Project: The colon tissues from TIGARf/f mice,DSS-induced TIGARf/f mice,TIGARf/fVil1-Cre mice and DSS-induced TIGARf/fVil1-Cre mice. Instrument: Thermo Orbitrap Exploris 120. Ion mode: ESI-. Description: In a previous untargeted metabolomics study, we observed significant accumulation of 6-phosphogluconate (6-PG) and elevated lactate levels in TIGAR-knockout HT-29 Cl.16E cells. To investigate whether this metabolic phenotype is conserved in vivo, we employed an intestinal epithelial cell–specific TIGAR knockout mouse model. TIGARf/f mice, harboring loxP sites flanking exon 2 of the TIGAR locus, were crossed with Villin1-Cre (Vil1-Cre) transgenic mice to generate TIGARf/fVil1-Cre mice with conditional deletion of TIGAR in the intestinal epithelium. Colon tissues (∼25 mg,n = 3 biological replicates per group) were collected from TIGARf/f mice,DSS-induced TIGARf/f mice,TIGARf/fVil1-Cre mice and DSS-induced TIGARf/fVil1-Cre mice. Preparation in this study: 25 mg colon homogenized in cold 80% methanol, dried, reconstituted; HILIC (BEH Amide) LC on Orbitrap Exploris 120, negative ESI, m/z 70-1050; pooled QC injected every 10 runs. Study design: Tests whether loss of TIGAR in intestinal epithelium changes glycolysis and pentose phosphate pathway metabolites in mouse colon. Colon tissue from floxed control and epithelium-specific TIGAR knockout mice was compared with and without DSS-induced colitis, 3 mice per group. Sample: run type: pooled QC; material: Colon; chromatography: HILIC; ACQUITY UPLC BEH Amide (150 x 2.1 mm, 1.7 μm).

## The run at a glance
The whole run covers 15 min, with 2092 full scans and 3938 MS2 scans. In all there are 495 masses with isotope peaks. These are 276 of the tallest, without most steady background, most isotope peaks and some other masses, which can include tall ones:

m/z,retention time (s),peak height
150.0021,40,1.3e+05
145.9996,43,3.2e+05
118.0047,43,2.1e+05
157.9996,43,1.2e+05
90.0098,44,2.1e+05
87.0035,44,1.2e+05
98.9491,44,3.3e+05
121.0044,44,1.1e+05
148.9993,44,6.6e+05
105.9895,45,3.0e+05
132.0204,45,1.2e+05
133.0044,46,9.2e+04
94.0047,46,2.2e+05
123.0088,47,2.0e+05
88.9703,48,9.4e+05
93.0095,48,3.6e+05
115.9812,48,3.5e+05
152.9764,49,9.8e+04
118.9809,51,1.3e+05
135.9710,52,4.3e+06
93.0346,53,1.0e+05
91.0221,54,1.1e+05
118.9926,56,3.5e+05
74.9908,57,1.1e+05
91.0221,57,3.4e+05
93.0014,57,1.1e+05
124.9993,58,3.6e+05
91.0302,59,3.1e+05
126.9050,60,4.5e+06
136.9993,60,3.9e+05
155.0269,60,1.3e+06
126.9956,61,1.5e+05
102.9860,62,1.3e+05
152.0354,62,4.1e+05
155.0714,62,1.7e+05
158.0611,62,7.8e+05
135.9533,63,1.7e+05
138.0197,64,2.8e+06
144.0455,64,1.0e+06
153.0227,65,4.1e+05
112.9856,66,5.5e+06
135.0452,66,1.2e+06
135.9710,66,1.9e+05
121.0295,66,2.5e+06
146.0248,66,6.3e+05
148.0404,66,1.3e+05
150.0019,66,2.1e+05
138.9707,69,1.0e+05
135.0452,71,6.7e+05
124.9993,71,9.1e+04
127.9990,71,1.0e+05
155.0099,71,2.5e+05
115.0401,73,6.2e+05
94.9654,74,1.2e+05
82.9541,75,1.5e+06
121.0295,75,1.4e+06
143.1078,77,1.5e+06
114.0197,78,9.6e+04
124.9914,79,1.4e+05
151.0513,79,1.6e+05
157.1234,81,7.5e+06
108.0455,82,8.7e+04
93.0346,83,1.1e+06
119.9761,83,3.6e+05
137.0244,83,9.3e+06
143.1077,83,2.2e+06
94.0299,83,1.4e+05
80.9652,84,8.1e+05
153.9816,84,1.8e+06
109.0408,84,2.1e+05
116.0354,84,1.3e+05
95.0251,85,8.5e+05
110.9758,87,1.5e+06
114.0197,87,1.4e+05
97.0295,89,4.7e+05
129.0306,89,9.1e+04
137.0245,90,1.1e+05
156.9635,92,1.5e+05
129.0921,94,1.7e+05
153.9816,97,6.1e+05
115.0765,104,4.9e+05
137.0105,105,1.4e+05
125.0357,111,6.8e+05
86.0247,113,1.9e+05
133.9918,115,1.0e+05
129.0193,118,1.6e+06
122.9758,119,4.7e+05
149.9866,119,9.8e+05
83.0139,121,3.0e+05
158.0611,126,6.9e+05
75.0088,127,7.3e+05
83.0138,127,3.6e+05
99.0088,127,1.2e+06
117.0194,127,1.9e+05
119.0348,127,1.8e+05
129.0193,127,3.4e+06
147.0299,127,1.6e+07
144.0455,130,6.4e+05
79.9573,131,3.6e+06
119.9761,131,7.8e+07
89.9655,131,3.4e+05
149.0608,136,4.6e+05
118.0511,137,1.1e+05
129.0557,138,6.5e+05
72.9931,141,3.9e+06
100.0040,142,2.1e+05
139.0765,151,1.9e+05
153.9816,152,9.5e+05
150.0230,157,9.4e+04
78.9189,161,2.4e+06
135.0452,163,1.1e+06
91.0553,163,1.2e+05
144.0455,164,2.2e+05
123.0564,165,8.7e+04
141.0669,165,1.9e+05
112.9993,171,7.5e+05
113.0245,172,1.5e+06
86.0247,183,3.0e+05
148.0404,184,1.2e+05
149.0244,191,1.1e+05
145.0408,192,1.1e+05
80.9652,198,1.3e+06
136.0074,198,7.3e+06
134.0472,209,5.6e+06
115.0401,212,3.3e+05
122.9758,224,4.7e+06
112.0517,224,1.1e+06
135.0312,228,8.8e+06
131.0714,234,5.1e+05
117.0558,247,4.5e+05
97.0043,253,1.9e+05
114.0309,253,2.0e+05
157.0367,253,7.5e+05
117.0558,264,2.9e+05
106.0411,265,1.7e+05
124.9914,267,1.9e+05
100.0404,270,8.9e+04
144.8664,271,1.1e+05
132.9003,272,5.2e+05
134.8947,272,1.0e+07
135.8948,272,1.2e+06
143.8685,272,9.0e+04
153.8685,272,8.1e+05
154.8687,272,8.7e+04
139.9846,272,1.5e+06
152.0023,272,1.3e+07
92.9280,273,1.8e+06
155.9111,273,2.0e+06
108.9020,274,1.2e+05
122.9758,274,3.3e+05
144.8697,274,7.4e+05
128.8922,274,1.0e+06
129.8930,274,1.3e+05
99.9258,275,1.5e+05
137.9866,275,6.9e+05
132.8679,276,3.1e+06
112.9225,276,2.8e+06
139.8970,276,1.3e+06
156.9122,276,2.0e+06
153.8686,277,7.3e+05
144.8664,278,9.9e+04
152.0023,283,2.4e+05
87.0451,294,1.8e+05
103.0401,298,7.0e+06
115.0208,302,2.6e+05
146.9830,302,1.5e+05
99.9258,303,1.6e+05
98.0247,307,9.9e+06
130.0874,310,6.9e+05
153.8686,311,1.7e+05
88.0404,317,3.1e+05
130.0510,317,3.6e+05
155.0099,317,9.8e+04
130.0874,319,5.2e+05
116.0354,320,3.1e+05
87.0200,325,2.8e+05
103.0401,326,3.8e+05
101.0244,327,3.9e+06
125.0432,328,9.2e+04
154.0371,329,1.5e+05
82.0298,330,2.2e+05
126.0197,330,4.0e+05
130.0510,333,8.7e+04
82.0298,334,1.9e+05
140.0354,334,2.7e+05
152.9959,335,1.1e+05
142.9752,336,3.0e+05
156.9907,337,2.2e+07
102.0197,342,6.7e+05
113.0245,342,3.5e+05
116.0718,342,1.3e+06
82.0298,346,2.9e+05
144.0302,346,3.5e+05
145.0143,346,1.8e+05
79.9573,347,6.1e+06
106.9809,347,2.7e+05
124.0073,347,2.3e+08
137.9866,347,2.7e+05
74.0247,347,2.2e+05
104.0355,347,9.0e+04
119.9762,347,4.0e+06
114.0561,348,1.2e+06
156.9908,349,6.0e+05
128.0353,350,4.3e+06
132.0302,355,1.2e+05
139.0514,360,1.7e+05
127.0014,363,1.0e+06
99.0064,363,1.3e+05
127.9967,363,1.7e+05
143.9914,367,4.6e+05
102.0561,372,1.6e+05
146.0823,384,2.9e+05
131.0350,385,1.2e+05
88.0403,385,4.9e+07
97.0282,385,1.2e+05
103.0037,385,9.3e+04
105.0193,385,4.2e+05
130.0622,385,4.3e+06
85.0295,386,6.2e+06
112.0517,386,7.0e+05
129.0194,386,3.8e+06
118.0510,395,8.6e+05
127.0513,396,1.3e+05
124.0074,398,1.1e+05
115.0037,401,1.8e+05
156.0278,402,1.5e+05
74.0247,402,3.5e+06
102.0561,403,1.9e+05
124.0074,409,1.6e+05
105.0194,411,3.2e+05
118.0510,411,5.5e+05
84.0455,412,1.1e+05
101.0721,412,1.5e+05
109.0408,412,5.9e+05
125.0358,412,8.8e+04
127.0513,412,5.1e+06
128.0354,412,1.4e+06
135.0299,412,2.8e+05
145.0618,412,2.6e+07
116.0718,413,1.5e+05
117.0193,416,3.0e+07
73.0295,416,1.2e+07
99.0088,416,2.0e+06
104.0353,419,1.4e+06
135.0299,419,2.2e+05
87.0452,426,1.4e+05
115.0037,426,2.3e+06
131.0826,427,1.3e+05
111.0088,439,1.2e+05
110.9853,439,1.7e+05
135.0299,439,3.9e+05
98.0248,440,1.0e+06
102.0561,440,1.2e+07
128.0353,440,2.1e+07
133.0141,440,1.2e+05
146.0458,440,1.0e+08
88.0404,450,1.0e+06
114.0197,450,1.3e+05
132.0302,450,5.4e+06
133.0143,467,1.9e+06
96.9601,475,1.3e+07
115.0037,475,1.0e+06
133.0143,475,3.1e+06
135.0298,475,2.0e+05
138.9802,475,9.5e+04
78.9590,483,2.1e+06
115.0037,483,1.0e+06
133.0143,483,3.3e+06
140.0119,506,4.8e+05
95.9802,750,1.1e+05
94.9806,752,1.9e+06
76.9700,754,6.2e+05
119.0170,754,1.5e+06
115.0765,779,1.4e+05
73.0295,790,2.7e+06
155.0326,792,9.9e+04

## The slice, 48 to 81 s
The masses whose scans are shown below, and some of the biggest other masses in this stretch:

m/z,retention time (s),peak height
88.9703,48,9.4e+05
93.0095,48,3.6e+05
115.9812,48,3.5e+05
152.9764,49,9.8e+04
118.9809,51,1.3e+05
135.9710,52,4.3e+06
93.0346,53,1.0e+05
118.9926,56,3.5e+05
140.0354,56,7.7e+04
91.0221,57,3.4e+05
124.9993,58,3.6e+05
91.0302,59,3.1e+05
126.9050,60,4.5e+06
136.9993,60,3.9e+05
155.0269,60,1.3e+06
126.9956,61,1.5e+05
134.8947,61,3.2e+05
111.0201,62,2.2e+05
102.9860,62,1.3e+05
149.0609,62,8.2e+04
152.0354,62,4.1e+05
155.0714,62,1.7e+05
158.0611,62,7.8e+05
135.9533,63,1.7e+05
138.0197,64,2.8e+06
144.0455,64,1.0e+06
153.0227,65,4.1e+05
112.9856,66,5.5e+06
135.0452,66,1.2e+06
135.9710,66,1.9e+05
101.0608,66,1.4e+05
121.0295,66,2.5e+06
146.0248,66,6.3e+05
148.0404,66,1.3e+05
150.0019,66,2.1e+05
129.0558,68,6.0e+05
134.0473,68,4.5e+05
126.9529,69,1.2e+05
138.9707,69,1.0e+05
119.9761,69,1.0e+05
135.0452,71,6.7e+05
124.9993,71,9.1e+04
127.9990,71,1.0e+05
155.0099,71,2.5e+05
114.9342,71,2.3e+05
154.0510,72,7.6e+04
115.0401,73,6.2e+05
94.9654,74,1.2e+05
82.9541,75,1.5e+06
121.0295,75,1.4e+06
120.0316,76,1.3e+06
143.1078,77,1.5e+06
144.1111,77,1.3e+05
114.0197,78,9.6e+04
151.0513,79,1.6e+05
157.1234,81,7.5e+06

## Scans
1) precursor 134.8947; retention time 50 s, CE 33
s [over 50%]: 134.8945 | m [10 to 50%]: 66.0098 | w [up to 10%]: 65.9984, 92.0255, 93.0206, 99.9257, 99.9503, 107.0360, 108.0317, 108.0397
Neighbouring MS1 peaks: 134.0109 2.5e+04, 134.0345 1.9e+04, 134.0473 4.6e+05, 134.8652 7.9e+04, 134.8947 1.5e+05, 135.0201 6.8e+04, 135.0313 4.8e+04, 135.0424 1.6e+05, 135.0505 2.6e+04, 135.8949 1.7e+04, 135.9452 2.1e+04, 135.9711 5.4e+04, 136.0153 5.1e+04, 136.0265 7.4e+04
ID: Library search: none. No formula scored well. The spectrum may be mixed.

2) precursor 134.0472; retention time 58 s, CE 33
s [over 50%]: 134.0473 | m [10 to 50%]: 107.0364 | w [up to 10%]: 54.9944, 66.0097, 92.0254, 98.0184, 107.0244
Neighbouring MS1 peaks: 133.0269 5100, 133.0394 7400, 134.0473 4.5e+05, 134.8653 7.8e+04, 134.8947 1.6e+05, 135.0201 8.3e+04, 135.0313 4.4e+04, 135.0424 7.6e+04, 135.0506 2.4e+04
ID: C5H4N5-; most likely C5H5N5 as [M-H]-. No structure assigned. Confidence 0.99.
Ranked candidates for C5H5N5 [M-H]-: Adenine, Nc1nc[nH]c2ncnc1-2 0.38 | something else 0.62
Assigned peaks: 92.0254 C4H2N3- | 107.0364 C4H3N4- | 134.0473 precursor

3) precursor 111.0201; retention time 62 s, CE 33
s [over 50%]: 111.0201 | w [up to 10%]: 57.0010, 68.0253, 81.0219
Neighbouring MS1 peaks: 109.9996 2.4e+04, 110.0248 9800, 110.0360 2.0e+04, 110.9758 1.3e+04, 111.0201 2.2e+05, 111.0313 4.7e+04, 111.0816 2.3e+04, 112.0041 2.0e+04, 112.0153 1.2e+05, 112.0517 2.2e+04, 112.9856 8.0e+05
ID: C4H3N2O2-; most likely C4H4N2O2 as [M-H]-. No structure assigned.

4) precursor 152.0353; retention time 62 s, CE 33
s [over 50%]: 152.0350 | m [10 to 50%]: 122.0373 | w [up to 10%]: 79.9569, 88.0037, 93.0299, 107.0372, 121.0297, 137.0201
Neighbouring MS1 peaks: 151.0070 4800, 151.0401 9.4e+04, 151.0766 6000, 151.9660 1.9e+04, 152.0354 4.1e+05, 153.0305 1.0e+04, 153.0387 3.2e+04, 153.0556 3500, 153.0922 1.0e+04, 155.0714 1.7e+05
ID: C7H6NO3-; most likely C7H7NO3 as [M-H]-. No structure assigned.

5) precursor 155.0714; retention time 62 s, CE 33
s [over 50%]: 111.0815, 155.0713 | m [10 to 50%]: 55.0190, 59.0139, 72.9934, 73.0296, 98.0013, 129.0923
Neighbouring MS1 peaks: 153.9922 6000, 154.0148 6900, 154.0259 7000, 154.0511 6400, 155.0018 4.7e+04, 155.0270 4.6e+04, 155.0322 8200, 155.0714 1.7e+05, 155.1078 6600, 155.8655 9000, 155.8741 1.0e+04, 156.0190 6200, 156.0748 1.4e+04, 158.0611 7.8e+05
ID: C8H11O3-; most likely C8H12O3 as [M-H]-. No structure assigned. Confidence 0.93.
Assigned peaks: 55.0190 C3H3O- | 59.0139 C2H3O2- | 72.9934 C2HO3- | 73.0296 C3H5O2- | 98.0013 C4H2O3-• | 111.0815 C7H11O- | 155.0713 precursor

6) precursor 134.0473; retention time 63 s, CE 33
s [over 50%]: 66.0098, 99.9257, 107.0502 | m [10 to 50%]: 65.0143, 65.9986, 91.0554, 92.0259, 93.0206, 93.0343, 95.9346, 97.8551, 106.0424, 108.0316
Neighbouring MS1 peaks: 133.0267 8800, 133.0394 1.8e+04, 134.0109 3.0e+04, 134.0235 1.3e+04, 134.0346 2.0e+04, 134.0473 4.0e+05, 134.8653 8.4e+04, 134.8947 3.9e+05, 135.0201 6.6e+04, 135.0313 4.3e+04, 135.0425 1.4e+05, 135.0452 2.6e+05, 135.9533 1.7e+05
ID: The ion is C5H4N5-. This scan alone may not settle the call.

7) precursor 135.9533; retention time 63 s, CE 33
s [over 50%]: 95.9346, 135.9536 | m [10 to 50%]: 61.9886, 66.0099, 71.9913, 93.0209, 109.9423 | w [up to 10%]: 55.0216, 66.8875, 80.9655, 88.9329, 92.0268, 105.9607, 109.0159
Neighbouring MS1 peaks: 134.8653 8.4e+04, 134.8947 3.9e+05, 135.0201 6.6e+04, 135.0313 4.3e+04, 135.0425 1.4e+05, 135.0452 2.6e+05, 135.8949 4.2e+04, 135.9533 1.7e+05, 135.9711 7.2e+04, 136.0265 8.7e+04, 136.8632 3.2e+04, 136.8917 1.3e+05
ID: Best ion formula, uncertain: C2H2NO2S2-. Confidence 0.55. The spectrum may be mixed.
Assigned peaks: 71.9913 C2H2NS- | 135.9536 precursor

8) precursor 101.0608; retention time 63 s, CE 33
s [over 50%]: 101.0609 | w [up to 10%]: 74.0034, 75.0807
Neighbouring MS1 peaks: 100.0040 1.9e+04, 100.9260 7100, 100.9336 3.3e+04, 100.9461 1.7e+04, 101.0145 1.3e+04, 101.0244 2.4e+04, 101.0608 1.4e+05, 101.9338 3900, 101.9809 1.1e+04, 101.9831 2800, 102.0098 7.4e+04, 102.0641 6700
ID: The ion is C5H9O2-. This scan alone may not settle the call.

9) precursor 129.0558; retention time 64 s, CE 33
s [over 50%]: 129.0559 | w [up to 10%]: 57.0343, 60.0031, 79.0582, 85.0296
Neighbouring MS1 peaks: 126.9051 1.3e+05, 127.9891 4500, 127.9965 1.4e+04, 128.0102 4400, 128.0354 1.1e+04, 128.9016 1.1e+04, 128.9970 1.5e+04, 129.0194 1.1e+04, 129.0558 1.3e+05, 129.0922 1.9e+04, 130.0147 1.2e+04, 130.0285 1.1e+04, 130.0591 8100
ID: The ion is C6H9O3-. Confidence 1.00.
Assigned peaks: 57.0343 C3H5O- | 85.0296 C4H5O2- | 129.0559 precursor

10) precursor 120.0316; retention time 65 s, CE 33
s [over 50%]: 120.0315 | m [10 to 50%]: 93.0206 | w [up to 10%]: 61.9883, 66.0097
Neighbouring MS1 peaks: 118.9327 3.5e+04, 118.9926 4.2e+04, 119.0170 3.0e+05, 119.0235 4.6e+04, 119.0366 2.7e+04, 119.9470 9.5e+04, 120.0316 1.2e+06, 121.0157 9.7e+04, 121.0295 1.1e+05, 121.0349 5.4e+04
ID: The ion is C4H2N5-. Confidence 1.00.

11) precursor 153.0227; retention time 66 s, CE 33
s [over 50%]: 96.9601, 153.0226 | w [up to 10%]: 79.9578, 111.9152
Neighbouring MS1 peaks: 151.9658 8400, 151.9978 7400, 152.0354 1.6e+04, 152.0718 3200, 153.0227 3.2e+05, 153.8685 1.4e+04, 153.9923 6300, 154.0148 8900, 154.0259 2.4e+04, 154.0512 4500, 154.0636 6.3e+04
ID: C4H9O4S-; most likely C4H10O4S as [M-H]-. No structure assigned. Confidence 0.89. Likely class: Organic sulfuric acids and derivatives.
Ranked candidates for C4H10O4S [M-H]-: tert-butyl hydrogen sulfate, CC(C)(C)OS(=O)(=O)O 0.18 | 2-methylpropyl hydrogen sulfate, CC(C)COS(=O)(=O)O 0.10 | Butyl hydrogen sulfate, CCCCOS(=O)(=O)O 0.06 | something else 0.66
Assigned peaks: 96.9601 HO4S- | 153.0226 precursor

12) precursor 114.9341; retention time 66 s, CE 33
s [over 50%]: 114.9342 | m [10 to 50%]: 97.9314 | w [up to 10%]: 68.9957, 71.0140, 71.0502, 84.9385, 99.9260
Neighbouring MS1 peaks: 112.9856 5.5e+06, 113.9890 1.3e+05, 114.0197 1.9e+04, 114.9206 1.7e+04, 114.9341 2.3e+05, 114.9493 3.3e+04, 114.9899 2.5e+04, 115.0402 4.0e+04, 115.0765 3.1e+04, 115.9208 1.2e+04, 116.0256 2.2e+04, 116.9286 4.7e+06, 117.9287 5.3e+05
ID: Reads as inorganic or metal-containing ion. Confidence 0.80.

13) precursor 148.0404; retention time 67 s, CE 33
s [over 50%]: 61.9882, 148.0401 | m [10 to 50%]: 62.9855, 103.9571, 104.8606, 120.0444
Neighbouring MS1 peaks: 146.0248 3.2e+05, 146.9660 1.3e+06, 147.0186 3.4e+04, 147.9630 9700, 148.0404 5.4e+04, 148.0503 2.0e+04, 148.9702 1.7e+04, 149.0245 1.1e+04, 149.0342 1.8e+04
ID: Best ion formula, uncertain: C8H6NO2-. The spectrum may be mixed.

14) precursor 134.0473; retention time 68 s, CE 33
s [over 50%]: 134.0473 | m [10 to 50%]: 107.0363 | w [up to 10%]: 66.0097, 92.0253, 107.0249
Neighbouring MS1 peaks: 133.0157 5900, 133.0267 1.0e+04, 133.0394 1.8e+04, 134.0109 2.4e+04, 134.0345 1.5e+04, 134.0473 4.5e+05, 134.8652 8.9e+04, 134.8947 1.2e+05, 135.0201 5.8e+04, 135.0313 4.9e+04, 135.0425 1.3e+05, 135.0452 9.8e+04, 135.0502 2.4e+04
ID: C5H4N5-; most likely C5H5N5 as [M-H]-. No structure assigned. Confidence 0.99.
Ranked candidates for C5H5N5 [M-H]-: Adenine, Nc1nc[nH]c2ncnc1-2 0.38 | something else 0.62
Assigned peaks: 92.0253 C4H2N3- | 107.0363 C4H3N4- | 134.0473 precursor

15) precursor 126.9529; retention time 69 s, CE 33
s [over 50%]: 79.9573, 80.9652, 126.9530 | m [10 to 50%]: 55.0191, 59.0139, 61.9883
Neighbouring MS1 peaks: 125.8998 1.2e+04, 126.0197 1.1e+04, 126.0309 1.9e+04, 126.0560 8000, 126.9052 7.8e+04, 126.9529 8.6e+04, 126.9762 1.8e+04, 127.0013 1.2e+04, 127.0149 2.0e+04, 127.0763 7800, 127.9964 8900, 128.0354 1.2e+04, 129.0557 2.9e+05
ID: Best ion formula, uncertain: CH3O3S2-. Confidence 0.87. The spectrum may be mixed.
Assigned peaks: 80.9652 HO3S- | 126.9530 precursor

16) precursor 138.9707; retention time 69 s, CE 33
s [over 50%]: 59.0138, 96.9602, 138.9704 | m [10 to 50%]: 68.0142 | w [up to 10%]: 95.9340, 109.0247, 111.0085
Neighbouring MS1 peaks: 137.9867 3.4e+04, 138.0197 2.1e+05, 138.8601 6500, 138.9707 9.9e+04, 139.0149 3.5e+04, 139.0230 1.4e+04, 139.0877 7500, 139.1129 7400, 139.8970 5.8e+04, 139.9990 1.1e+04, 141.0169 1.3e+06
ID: C2H3O5S-; most likely C2H4O5S as [M-H]-. No structure assigned. Confidence 0.87. The spectrum may be mixed.
Ranked candidates for C2H4O5S [M-H]-: acetoxysulfonic acid, CC(=O)OS(=O)(=O)O 0.11 | something else 0.89
Assigned peaks: 59.0138 C2H3O2- | 96.9602 HO4S- | 138.9704 precursor

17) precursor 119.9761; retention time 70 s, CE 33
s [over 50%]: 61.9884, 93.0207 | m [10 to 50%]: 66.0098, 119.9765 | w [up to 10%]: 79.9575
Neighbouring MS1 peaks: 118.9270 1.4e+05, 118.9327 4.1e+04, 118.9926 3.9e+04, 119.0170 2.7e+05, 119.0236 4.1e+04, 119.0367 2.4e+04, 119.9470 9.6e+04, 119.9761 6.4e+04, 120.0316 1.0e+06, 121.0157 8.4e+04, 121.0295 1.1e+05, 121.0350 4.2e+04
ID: The ion is C2H2NO3S-. This scan alone may not settle the call. The spectrum may be mixed.

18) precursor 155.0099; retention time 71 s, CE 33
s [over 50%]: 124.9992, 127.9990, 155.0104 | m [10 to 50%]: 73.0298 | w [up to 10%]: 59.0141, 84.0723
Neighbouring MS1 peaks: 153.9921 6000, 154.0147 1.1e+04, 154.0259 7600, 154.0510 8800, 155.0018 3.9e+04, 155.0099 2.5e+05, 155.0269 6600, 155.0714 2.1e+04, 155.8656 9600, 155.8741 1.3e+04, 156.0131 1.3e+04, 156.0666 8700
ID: C5H3N2O4-; most likely C5H4N2O4 as [M-H]-. No structure assigned. Confidence 0.71.
Assigned peaks: 59.0141 C2H3O2- | 124.9992 C4HN2O3- | 127.9990 C4H2NO4- | 155.0104 precursor

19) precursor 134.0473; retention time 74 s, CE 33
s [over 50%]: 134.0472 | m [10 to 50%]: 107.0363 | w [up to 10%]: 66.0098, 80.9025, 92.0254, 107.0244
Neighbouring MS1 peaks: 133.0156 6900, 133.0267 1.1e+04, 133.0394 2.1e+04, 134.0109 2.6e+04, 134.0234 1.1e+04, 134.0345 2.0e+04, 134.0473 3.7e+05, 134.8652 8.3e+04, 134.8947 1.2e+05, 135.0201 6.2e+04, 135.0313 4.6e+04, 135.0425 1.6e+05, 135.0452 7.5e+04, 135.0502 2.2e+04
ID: C5H4N5-; most likely C5H5N5 as [M-H]-. No structure assigned. Confidence 0.99.
Ranked candidates for C5H5N5 [M-H]-: Adenine, Nc1nc[nH]c2ncnc1-2 0.38 | something else 0.62
Assigned peaks: 92.0254 C4H2N3- | 107.0363 C4H3N4- | 134.0472 precursor

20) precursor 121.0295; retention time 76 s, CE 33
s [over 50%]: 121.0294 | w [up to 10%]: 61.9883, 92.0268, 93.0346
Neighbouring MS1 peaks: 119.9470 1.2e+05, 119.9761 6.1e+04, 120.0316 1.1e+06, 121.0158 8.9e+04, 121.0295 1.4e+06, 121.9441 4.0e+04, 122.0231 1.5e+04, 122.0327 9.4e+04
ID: The ion is C7H5O2-. Confidence 1.00.
Assigned peaks: 92.0268 C6H4O-• | 93.0346 C6H5O- | 121.0294 precursor

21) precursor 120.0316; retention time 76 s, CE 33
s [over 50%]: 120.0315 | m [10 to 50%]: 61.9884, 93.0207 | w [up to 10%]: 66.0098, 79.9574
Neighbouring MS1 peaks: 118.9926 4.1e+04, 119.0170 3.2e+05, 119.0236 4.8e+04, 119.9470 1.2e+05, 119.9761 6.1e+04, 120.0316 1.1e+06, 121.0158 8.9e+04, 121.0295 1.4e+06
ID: The ion is C4H2N5-. Confidence 1.00.

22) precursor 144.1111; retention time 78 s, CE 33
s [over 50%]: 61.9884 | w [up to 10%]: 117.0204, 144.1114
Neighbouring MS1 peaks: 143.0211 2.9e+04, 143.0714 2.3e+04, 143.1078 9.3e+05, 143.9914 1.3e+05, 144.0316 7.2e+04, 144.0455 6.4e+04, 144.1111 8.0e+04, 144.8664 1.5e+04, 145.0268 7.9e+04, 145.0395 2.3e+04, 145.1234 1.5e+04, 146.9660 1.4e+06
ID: Best ion formula, uncertain: C8H15O2-. The selected precursor is its M+1 isotope peak. The spectrum may be mixed.

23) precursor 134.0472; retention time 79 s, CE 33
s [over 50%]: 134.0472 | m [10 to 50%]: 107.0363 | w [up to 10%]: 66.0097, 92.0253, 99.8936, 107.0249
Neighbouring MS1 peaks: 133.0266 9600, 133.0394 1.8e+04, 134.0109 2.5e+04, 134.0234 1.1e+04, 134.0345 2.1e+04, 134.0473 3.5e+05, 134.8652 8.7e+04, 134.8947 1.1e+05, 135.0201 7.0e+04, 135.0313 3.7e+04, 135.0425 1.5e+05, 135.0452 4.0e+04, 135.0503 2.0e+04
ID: C5H4N5-; most likely C5H5N5 as [M-H]-. No structure assigned. Confidence 0.99.
Ranked candidates for C5H5N5 [M-H]-: Adenine, Nc1nc[nH]c2ncnc1-2 0.38 | something else 0.62
Assigned peaks: 92.0253 C4H2N3- | 107.0363 C4H3N4- | 134.0472 precursor

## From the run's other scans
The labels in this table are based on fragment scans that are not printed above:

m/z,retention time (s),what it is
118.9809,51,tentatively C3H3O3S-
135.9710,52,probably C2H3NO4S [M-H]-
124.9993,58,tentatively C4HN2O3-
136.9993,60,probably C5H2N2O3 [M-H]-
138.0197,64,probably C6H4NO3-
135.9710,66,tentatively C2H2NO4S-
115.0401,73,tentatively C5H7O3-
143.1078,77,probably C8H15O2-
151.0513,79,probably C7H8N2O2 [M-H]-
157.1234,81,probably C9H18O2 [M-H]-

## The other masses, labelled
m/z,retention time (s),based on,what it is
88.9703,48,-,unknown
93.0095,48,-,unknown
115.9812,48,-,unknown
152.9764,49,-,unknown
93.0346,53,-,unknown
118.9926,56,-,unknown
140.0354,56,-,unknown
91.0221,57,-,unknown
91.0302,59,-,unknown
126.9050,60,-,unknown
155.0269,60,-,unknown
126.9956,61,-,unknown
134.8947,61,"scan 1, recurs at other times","unknown (perhaps background, or a peak's tail)"
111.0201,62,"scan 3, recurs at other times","probably C4H4N2O2 [M-H]- (perhaps background, or a peak's tail)"
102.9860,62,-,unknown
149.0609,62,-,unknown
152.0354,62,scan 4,probably C7H7NO3 [M-H]-
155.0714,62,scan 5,probably C8H12O3 [M-H]-
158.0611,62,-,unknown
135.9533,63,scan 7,tentatively C2H2NO2S2- (the spectrum may be mixed)
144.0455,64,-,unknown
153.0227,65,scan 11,probably C4H10O4S [M-H]-
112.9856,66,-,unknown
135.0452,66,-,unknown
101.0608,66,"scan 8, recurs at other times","probably C5H9O2- (perhaps background, or a peak's tail)"
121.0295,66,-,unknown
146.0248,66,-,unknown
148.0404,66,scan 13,tentatively C8H6NO2- (the spectrum may be mixed)
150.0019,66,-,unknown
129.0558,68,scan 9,C6H9O3-
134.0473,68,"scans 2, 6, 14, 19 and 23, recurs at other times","probably C5H5N5 [M-H]- (perhaps background, or a peak's tail)"
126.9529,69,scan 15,tentatively CH3O3S2- (the spectrum may be mixed)
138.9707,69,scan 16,probably C2H4O5S [M-H]- (the spectrum may be mixed)
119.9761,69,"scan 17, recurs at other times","probably C2H2NO3S- (the spectrum may be mixed) (perhaps background, or a peak's tail)"
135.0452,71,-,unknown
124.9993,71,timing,probably an in-source fragment of the molecule that gives 155.0099 (C5H4N2O4)
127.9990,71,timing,probably an in-source fragment of the molecule that gives 155.0099 (C5H4N2O4)
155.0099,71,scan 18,probably C5H4N2O4 [M-H]-
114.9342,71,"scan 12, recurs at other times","probably an inorganic or metal-containing ion (perhaps background, or a peak's tail)"
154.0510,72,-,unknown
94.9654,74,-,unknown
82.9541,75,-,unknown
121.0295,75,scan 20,C7H5O2-
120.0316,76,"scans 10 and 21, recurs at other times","C4H2N5- (perhaps background, or a peak's tail)"
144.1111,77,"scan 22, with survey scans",probably an isotope peak of 143.1078
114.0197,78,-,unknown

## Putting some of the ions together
- At 71 s, 3 masses probably come from one molecule, C5H4N2O4: 155.0099 [M-H]-, 124.9993 fragment and 127.9990 fragment.